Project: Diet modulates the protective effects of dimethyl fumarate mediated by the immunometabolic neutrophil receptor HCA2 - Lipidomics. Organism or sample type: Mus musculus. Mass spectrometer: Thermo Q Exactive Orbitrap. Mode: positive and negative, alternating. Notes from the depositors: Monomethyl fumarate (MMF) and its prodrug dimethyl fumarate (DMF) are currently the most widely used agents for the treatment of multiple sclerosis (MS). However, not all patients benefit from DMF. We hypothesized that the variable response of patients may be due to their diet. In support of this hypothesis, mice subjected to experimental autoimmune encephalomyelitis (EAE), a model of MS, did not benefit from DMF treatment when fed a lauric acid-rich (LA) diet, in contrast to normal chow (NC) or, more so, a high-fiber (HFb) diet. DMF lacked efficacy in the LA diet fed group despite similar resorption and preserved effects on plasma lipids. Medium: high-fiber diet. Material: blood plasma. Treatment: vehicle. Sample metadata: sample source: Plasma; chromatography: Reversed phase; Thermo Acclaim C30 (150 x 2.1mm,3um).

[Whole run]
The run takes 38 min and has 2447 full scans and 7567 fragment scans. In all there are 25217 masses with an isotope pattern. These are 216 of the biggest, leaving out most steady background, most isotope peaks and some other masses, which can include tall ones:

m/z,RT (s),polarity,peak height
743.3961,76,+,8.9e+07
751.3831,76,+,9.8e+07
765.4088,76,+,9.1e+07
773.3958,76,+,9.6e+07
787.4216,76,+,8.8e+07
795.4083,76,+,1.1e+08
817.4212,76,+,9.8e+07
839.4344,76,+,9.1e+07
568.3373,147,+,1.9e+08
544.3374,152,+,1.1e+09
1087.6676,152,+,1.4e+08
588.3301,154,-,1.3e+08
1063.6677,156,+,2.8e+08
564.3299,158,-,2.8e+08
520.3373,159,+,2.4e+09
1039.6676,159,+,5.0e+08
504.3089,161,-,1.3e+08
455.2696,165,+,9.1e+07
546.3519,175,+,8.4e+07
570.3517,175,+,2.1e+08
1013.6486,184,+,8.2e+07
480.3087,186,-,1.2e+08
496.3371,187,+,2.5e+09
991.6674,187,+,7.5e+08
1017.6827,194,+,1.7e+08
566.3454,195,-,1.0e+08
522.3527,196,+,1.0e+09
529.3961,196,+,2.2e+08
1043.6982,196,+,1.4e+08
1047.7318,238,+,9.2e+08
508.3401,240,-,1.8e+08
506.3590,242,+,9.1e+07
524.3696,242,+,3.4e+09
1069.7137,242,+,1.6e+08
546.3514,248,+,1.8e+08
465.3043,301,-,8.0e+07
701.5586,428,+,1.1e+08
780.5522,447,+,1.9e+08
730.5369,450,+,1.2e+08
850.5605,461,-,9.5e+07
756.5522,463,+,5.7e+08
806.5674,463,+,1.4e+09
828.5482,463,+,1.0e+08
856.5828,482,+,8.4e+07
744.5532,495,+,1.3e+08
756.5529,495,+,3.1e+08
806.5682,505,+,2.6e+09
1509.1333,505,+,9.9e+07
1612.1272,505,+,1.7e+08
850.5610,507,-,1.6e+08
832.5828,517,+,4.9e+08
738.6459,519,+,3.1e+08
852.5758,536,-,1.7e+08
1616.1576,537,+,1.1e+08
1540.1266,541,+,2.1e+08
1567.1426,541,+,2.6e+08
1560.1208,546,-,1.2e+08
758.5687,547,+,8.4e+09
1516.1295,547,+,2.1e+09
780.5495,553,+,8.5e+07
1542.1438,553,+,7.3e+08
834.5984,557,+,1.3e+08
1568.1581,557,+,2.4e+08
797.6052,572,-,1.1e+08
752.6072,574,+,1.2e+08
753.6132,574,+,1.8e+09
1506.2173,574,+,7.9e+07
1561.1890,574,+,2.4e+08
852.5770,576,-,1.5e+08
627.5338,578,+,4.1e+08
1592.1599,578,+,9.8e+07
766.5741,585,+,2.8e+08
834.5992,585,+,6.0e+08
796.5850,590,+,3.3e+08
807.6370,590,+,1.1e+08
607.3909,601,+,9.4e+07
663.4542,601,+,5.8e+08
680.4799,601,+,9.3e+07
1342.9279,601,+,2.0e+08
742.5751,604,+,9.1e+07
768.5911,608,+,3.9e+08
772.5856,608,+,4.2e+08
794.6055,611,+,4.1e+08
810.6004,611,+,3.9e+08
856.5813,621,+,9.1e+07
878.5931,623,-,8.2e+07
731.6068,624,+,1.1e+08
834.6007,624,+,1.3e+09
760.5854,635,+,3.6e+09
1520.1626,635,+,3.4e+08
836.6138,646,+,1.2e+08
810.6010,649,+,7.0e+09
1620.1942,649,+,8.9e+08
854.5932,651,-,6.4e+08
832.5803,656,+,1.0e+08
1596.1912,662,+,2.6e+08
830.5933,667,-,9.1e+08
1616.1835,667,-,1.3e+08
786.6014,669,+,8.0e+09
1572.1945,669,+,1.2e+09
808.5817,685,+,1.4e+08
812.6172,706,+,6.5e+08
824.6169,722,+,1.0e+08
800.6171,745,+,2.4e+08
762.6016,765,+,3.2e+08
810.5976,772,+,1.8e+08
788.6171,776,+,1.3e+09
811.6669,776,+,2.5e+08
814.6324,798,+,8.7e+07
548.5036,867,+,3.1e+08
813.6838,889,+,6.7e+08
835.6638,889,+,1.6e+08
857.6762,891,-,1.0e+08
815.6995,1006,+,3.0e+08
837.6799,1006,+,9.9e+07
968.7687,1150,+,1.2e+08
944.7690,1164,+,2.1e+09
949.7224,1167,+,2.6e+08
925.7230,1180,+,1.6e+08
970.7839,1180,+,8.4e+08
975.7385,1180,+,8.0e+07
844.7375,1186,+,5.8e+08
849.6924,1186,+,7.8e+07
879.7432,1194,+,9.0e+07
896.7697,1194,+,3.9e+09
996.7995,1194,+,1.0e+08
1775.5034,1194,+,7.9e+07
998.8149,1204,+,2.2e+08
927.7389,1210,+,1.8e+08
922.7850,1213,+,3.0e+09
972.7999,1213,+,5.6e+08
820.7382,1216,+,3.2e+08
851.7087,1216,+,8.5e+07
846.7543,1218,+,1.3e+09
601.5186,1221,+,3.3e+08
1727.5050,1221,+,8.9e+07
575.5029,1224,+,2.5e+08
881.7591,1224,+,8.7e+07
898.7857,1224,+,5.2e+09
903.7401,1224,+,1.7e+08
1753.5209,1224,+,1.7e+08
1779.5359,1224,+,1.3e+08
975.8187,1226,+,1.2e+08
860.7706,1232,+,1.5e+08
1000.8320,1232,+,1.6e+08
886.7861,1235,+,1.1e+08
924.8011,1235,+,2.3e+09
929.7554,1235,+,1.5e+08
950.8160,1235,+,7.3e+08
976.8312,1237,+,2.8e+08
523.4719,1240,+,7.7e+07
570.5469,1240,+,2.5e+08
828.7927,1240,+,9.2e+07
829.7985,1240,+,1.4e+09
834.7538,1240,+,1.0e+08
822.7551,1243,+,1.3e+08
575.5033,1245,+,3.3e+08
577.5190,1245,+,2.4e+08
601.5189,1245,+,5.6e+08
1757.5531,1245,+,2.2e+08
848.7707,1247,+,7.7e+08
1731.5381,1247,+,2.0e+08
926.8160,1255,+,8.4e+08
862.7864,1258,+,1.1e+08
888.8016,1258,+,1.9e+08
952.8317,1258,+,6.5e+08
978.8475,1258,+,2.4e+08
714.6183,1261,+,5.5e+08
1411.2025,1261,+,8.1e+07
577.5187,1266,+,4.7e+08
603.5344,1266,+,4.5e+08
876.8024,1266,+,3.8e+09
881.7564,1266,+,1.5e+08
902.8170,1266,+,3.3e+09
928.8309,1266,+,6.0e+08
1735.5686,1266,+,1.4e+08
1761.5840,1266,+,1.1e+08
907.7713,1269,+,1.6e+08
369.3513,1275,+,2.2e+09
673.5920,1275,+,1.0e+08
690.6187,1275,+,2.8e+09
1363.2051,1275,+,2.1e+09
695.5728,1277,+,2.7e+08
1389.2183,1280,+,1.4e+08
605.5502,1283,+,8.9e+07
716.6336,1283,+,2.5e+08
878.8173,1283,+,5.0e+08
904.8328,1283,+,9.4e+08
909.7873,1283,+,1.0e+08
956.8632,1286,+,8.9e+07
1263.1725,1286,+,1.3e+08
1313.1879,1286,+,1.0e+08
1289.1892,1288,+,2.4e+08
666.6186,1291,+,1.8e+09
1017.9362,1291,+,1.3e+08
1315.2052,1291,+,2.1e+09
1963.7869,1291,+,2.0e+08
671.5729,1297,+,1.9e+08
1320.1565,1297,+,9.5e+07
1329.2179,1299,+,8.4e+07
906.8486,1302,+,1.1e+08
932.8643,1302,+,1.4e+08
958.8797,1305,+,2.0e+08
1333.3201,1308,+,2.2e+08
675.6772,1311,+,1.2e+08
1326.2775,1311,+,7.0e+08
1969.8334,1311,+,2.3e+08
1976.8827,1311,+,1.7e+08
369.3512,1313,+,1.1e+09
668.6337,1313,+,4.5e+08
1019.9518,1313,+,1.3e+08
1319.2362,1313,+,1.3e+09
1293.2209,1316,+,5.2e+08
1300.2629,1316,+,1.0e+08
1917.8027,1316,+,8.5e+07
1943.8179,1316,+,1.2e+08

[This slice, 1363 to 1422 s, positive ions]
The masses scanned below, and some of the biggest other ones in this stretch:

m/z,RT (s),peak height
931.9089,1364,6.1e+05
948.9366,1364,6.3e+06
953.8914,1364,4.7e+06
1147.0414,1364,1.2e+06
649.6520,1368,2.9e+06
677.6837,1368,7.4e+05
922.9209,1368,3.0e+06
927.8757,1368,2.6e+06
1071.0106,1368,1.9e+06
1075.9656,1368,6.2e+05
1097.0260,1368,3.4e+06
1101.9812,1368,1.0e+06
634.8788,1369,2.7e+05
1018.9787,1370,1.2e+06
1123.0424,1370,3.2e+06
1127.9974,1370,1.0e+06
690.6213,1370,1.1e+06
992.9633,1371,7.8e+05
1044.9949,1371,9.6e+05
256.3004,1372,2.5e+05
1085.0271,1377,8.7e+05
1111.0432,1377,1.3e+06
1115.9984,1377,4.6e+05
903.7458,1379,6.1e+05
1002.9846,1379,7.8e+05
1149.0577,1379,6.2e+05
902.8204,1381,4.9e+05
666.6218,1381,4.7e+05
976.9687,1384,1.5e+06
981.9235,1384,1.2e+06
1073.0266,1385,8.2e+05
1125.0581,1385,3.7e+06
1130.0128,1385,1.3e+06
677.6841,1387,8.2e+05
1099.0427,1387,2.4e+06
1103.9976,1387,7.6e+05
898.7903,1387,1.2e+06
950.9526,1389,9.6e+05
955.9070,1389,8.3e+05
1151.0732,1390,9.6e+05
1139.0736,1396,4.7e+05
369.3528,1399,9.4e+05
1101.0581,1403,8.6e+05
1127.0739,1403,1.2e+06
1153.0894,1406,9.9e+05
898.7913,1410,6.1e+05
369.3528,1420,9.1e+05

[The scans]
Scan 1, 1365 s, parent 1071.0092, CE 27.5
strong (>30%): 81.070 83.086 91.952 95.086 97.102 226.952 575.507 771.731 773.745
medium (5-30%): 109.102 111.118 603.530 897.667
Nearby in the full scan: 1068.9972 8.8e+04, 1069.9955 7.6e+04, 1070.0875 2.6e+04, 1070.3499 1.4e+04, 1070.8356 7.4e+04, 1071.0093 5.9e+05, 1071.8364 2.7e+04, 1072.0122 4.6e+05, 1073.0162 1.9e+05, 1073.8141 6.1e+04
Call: By mass alone: 111.118 C8H15+, 109.102 C8H13+, 97.102 C7H13+, 95.086 C7H11+, 83.086 C6H11+, 81.070 C6H9+.

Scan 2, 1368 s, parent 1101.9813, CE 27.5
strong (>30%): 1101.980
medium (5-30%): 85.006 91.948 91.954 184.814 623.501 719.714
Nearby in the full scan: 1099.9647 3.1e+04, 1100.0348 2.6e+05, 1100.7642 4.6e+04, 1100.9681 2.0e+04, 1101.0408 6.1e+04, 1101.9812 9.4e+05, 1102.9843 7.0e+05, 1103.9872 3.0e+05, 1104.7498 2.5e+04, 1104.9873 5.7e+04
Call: Tentative composition C71H130NaO6+. This ion alone may not settle the call.

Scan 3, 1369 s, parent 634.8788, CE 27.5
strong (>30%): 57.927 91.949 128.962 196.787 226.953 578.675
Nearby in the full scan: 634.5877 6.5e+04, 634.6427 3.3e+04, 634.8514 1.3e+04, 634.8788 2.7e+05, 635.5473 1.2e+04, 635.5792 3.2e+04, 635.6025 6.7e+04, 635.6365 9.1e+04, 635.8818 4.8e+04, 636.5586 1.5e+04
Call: Likely salt cluster ion.

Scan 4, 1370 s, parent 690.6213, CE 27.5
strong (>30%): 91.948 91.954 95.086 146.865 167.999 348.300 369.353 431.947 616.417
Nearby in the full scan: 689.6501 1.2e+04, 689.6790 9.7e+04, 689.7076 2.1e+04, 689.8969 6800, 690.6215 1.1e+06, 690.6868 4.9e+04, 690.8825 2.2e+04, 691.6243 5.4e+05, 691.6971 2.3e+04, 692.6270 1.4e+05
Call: [M+NH4]+ of CE 20:4, C47H76O2 (rule-based lipid annotation).
Peak formulas, by exact mass: m/z 95.086 C7H11+; m/z 369.353 C27H45+

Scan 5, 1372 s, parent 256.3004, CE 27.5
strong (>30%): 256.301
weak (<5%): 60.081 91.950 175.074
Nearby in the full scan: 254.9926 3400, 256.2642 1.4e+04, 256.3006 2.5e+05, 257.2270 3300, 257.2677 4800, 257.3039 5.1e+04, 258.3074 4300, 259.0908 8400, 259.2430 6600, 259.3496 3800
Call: Ion formula C17H38N+; adduct and structure open.

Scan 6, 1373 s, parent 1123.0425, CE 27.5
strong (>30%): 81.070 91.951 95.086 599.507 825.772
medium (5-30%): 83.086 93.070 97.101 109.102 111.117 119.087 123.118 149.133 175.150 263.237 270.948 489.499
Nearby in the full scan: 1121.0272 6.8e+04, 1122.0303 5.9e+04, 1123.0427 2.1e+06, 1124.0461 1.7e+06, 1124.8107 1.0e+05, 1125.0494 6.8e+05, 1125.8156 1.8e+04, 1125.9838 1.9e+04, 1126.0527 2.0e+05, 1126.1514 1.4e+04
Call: Tentative composition C73H136NO6+.
Peak formulas, by exact mass: m/z 81.070 C6H9+; m/z 83.086 C6H11+; m/z 93.070 C7H9+; m/z 95.086 C7H11+; m/z 97.101 C7H13+; m/z 109.102 C8H13+; m/z 111.117 C8H15+; m/z 119.087 C9H11+; m/z 123.118 C9H15+; m/z 149.133 C11H17+; m/z 263.237 C18H31O+; m/z 825.772 C55H101O4+

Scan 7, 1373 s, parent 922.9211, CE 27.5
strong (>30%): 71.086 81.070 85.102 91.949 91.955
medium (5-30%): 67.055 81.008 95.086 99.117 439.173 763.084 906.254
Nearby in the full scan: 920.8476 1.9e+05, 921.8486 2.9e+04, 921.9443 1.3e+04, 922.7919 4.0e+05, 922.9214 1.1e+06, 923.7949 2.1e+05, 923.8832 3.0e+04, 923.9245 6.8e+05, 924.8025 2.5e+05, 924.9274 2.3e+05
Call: By mass alone: 99.117 C7H15+, 95.086 C7H11+, 85.102 C6H13+, 81.070 C6H9+, 71.086 C5H11+, 67.055 C5H7+.

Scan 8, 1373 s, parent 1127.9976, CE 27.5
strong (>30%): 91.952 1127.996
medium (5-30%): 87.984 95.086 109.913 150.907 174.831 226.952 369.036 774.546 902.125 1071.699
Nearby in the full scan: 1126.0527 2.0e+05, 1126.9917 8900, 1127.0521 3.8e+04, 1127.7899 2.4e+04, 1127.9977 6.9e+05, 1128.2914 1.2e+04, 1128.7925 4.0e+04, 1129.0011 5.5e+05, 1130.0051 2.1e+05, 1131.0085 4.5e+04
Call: Tentative composition C73H132NaO6+. This ion alone may not settle the call. Some main peaks are unassigned, so the spectrum may be mixed.

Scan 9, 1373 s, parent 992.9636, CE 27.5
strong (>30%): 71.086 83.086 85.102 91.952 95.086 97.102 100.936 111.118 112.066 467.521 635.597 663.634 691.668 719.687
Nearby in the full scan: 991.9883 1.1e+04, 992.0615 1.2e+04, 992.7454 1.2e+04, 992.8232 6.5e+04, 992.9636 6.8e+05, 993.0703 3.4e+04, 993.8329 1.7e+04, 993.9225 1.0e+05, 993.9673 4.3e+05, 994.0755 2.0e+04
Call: Lipid: TG 60:0 (C63H122O6, [M+NH4]+).
Peak formulas, by exact mass: m/z 71.086 C5H11+; m/z 83.086 C6H11+; m/z 85.102 C6H13+; m/z 95.086 C7H11+; m/z 97.102 C7H13+; m/z 111.118 C8H15+; m/z 467.521 C32H67O+; m/z 635.597 C41H79O4+; m/z 663.634 C43H83O4+

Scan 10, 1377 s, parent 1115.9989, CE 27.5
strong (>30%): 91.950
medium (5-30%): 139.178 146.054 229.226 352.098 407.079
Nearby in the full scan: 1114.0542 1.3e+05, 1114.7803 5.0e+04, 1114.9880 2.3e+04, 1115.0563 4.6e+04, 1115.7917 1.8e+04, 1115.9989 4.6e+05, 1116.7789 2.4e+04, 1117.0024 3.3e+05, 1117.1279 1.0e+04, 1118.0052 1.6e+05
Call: Tentative composition C72H132NaO6+. This ion alone may not settle the call. Some main peaks are unassigned, so the spectrum may be mixed.

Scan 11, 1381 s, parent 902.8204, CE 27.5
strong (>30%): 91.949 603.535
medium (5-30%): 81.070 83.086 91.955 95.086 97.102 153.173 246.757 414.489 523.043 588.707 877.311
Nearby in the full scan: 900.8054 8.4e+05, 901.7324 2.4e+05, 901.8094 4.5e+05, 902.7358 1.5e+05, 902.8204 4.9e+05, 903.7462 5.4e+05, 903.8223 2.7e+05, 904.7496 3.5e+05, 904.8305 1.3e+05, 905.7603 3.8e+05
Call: Level 3: TG 54:3 | C57H104O6 | [M+NH4]+. Sum composition; the individual chains are not resolved.
Peak formulas, by exact mass: m/z 81.070 C6H9+; m/z 83.086 C6H11+; m/z 95.086 C7H11+; m/z 97.102 C7H13+; m/z 603.535 C39H71O4+

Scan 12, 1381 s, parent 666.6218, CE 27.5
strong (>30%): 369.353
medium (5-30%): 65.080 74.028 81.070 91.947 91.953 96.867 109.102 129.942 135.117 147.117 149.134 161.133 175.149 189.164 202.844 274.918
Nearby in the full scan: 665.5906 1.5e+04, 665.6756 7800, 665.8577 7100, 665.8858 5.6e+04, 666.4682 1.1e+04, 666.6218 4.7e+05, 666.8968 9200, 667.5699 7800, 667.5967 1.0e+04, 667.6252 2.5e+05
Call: CE 18:2, C45H76O2, [M+NH4]+; cholesteryl ester by its class-specific fragments.
Peak formulas, by exact mass: m/z 81.070 C6H9+; m/z 109.102 C8H13+; m/z 135.117 C10H15+; m/z 147.117 C11H15+; m/z 149.134 C11H17+; m/z 161.133 C12H17+; m/z 175.149 C13H19+; m/z 189.164 C14H21+; m/z 369.353 C27H45+

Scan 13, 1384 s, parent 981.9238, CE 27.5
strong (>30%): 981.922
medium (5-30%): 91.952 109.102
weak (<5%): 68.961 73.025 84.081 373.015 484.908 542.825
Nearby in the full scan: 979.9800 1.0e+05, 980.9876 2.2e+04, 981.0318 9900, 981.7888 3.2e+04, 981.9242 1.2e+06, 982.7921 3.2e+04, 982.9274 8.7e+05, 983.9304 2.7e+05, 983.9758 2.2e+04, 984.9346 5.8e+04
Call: By mass alone: 109.102 C8H13+, 84.081 C5H10N+.

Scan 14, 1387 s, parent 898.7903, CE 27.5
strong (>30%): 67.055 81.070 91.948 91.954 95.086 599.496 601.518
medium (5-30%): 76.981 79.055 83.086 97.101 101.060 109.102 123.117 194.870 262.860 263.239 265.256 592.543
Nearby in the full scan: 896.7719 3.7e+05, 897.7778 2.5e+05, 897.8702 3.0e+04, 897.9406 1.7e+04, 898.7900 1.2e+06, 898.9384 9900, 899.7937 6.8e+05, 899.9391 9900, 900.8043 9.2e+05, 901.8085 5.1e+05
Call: Ion formula C57H104NO6+; adduct and structure open. Likely class: Glycerolipids.
Peak formulas, by exact mass: m/z 67.055 C5H7+; m/z 79.055 C6H7+; m/z 81.070 C6H9+; m/z 83.086 C6H11+; m/z 95.086 C7H11+; m/z 97.101 C7H13+; m/z 101.060 C5H9O2+; m/z 109.102 C8H13+; m/z 123.117 C9H15+; m/z 263.239 C18H31O+; m/z 599.496 C38H65NO4+•; m/z 601.518 C39H69O4+

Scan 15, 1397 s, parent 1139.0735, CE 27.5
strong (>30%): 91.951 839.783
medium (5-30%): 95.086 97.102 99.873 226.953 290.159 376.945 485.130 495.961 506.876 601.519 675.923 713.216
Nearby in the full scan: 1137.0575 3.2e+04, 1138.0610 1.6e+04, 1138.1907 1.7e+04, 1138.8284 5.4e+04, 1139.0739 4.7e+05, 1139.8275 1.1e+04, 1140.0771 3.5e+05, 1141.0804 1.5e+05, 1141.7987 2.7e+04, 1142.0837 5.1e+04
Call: By mass alone: 97.102 C7H13+, 95.086 C7H11+.

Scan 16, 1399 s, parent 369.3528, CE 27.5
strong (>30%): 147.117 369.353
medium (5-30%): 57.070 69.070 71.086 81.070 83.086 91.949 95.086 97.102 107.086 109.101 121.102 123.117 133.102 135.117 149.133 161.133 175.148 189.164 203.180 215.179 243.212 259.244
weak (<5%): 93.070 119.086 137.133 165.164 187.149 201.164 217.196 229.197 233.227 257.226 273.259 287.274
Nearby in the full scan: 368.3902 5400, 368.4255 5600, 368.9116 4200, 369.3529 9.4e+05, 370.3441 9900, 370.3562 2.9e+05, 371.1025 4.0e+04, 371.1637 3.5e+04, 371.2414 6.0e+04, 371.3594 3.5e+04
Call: Ion formula C27H45+; adduct and structure open. Likely class: Steroids and steroid derivatives.
Peak formulas, by exact mass: m/z 57.070 C4H9+; m/z 69.070 C5H9+; m/z 71.086 C5H11+; m/z 81.070 C6H9+; m/z 83.086 C6H11+; m/z 93.070 C7H9+; m/z 95.086 C7H11+; m/z 97.102 C7H13+; m/z 107.086 C8H11+; m/z 109.101 C8H13+; m/z 119.086 C9H11+; m/z 121.102 C9H13+; m/z 123.117 C9H15+; m/z 133.102 C10H13+; m/z 135.117 C10H15+; m/z 137.133 C10H17+; m/z 147.117 C11H15+; m/z 149.133 C11H17+; m/z 161.133 C12H17+; m/z 165.164 C12H21+; m/z 175.148 C13H19+ loss of C14H26; m/z 187.149 C14H19+ loss of C13H26; m/z 189.164 C14H21+ loss of C13H24; m/z 201.164 C15H21+ loss of C12H24; m/z 203.180 C15H23+ loss of C12H22; m/z 215.179 C16H23+ loss of C11H22; m/z 217.196 C16H25+ loss of C11H20; m/z 229.197 C17H25+ loss of C10H20; m/z 233.227 C17H29+ loss of C10H16; m/z 243.212 C18H27+ loss of C9H18; m/z 257.226 C19H29+ loss of C8H16; m/z 259.244 C19H31+ loss of C8H14; m/z 273.259 C20H33+ loss of C7H12; m/z 287.274 C21H35+ loss of C6H10; m/z 369.353 precursor

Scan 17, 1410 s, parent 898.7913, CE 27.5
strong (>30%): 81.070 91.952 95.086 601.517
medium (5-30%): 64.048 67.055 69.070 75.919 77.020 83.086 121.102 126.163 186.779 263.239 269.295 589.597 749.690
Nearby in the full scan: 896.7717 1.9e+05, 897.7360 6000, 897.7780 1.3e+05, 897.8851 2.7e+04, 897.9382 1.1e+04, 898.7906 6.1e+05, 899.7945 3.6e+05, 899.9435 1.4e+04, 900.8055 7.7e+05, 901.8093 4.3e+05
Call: Ion formula C57H104NO6+; adduct and structure open. Likely class: Glycerolipids. A better scan would help confirm this.
Peak formulas, by exact mass: m/z 67.055 C5H7+; m/z 69.070 C5H9+; m/z 81.070 C6H9+; m/z 83.086 C6H11+; m/z 95.086 C7H11+; m/z 121.102 C9H13+; m/z 263.239 C18H31O+; m/z 589.597 C40H77O2+; m/z 601.517 C39H69O4+

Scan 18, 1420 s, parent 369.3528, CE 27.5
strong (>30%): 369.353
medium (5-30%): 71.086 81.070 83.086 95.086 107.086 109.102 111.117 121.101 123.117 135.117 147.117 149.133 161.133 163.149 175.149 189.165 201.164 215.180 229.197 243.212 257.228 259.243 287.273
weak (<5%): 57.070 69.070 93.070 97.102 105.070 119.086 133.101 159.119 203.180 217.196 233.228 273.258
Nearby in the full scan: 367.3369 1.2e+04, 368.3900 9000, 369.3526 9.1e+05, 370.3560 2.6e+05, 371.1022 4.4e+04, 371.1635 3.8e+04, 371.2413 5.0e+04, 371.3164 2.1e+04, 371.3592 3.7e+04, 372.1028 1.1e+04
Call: Ion formula C27H45+; adduct and structure open. Likely class: Steroids and steroid derivatives.
Peak formulas, by exact mass: m/z 57.070 C4H9+; m/z 69.070 C5H9+; m/z 71.086 C5H11+; m/z 81.070 C6H9+; m/z 83.086 C6H11+; m/z 93.070 C7H9+; m/z 95.086 C7H11+; m/z 97.102 C7H13+; m/z 105.070 C8H9+; m/z 107.086 C8H11+; m/z 109.102 C8H13+; m/z 111.117 C8H15+; m/z 119.086 C9H11+; m/z 121.101 C9H13+; m/z 123.117 C9H15+; m/z 133.101 C10H13+; m/z 135.117 C10H15+; m/z 147.117 C11H15+; m/z 149.133 C11H17+; m/z 159.119 C12H15+; m/z 161.133 C12H17+; m/z 163.149 C12H19+; m/z 175.149 C13H19+ loss of C14H26; m/z 189.165 C14H21+ loss of C13H24; m/z 201.164 C15H21+ loss of C12H24; m/z 203.180 C15H23+ loss of C12H22; m/z 215.180 C16H23+ loss of C11H22; m/z 217.196 C16H25+ loss of C11H20; m/z 229.197 C17H25+ loss of C10H20; m/z 233.228 C17H29+ loss of C10H16; m/z 243.212 C18H27+ loss of C9H18; m/z 257.228 C19H29+ loss of C8H16; m/z 259.243 C19H31+ loss of C8H14; m/z 273.258 C20H33+ loss of C7H12; m/z 287.273 C21H35+ loss of C6H10; m/z 369.353 precursor

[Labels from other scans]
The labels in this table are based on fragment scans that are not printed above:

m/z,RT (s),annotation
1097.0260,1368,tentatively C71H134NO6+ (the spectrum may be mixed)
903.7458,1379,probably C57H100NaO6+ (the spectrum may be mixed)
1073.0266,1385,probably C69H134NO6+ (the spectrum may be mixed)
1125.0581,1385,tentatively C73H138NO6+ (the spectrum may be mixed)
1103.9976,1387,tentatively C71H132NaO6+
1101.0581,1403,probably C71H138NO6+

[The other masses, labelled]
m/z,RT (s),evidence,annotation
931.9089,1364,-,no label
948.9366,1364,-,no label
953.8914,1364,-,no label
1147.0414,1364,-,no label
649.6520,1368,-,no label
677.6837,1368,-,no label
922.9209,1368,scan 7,no label
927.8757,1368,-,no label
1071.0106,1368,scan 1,no label
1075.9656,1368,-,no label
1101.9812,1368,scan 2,tentatively C71H130NaO6+
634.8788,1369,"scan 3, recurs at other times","probably a salt cluster ion (perhaps background, or a peak's tail)"
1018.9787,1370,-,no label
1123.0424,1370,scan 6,tentatively C73H136NO6+
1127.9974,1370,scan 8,tentatively C73H132NaO6+ (the spectrum may be mixed)
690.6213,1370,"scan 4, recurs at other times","CE 20:4, C47H76O2 [M+NH4]+ (perhaps background, or a peak's tail)"
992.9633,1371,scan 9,"TG 60:0, C63H122O6 [M+NH4]+"
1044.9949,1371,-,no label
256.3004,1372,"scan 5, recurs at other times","probably C17H38N+ (perhaps background, or a peak's tail)"
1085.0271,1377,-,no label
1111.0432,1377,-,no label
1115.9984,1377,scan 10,tentatively C72H132NaO6+ (the spectrum may be mixed)
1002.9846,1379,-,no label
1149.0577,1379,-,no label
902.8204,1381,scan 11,"TG 54:3, C57H104O6 [M+NH4]+"
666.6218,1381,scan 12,"CE 18:2, C45H76O2 [M+NH4]+"
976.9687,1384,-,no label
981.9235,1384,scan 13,no label
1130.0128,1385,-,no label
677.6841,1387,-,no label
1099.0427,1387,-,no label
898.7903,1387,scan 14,C57H104NO6+
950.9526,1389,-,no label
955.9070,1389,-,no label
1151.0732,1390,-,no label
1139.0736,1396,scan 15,no label
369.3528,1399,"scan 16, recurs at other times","C27H45+ (perhaps background, or a peak's tail)"
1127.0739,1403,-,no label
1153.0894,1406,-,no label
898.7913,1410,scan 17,probably C57H104NO6+
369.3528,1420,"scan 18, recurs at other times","C27H45+ (perhaps background, or a peak's tail)"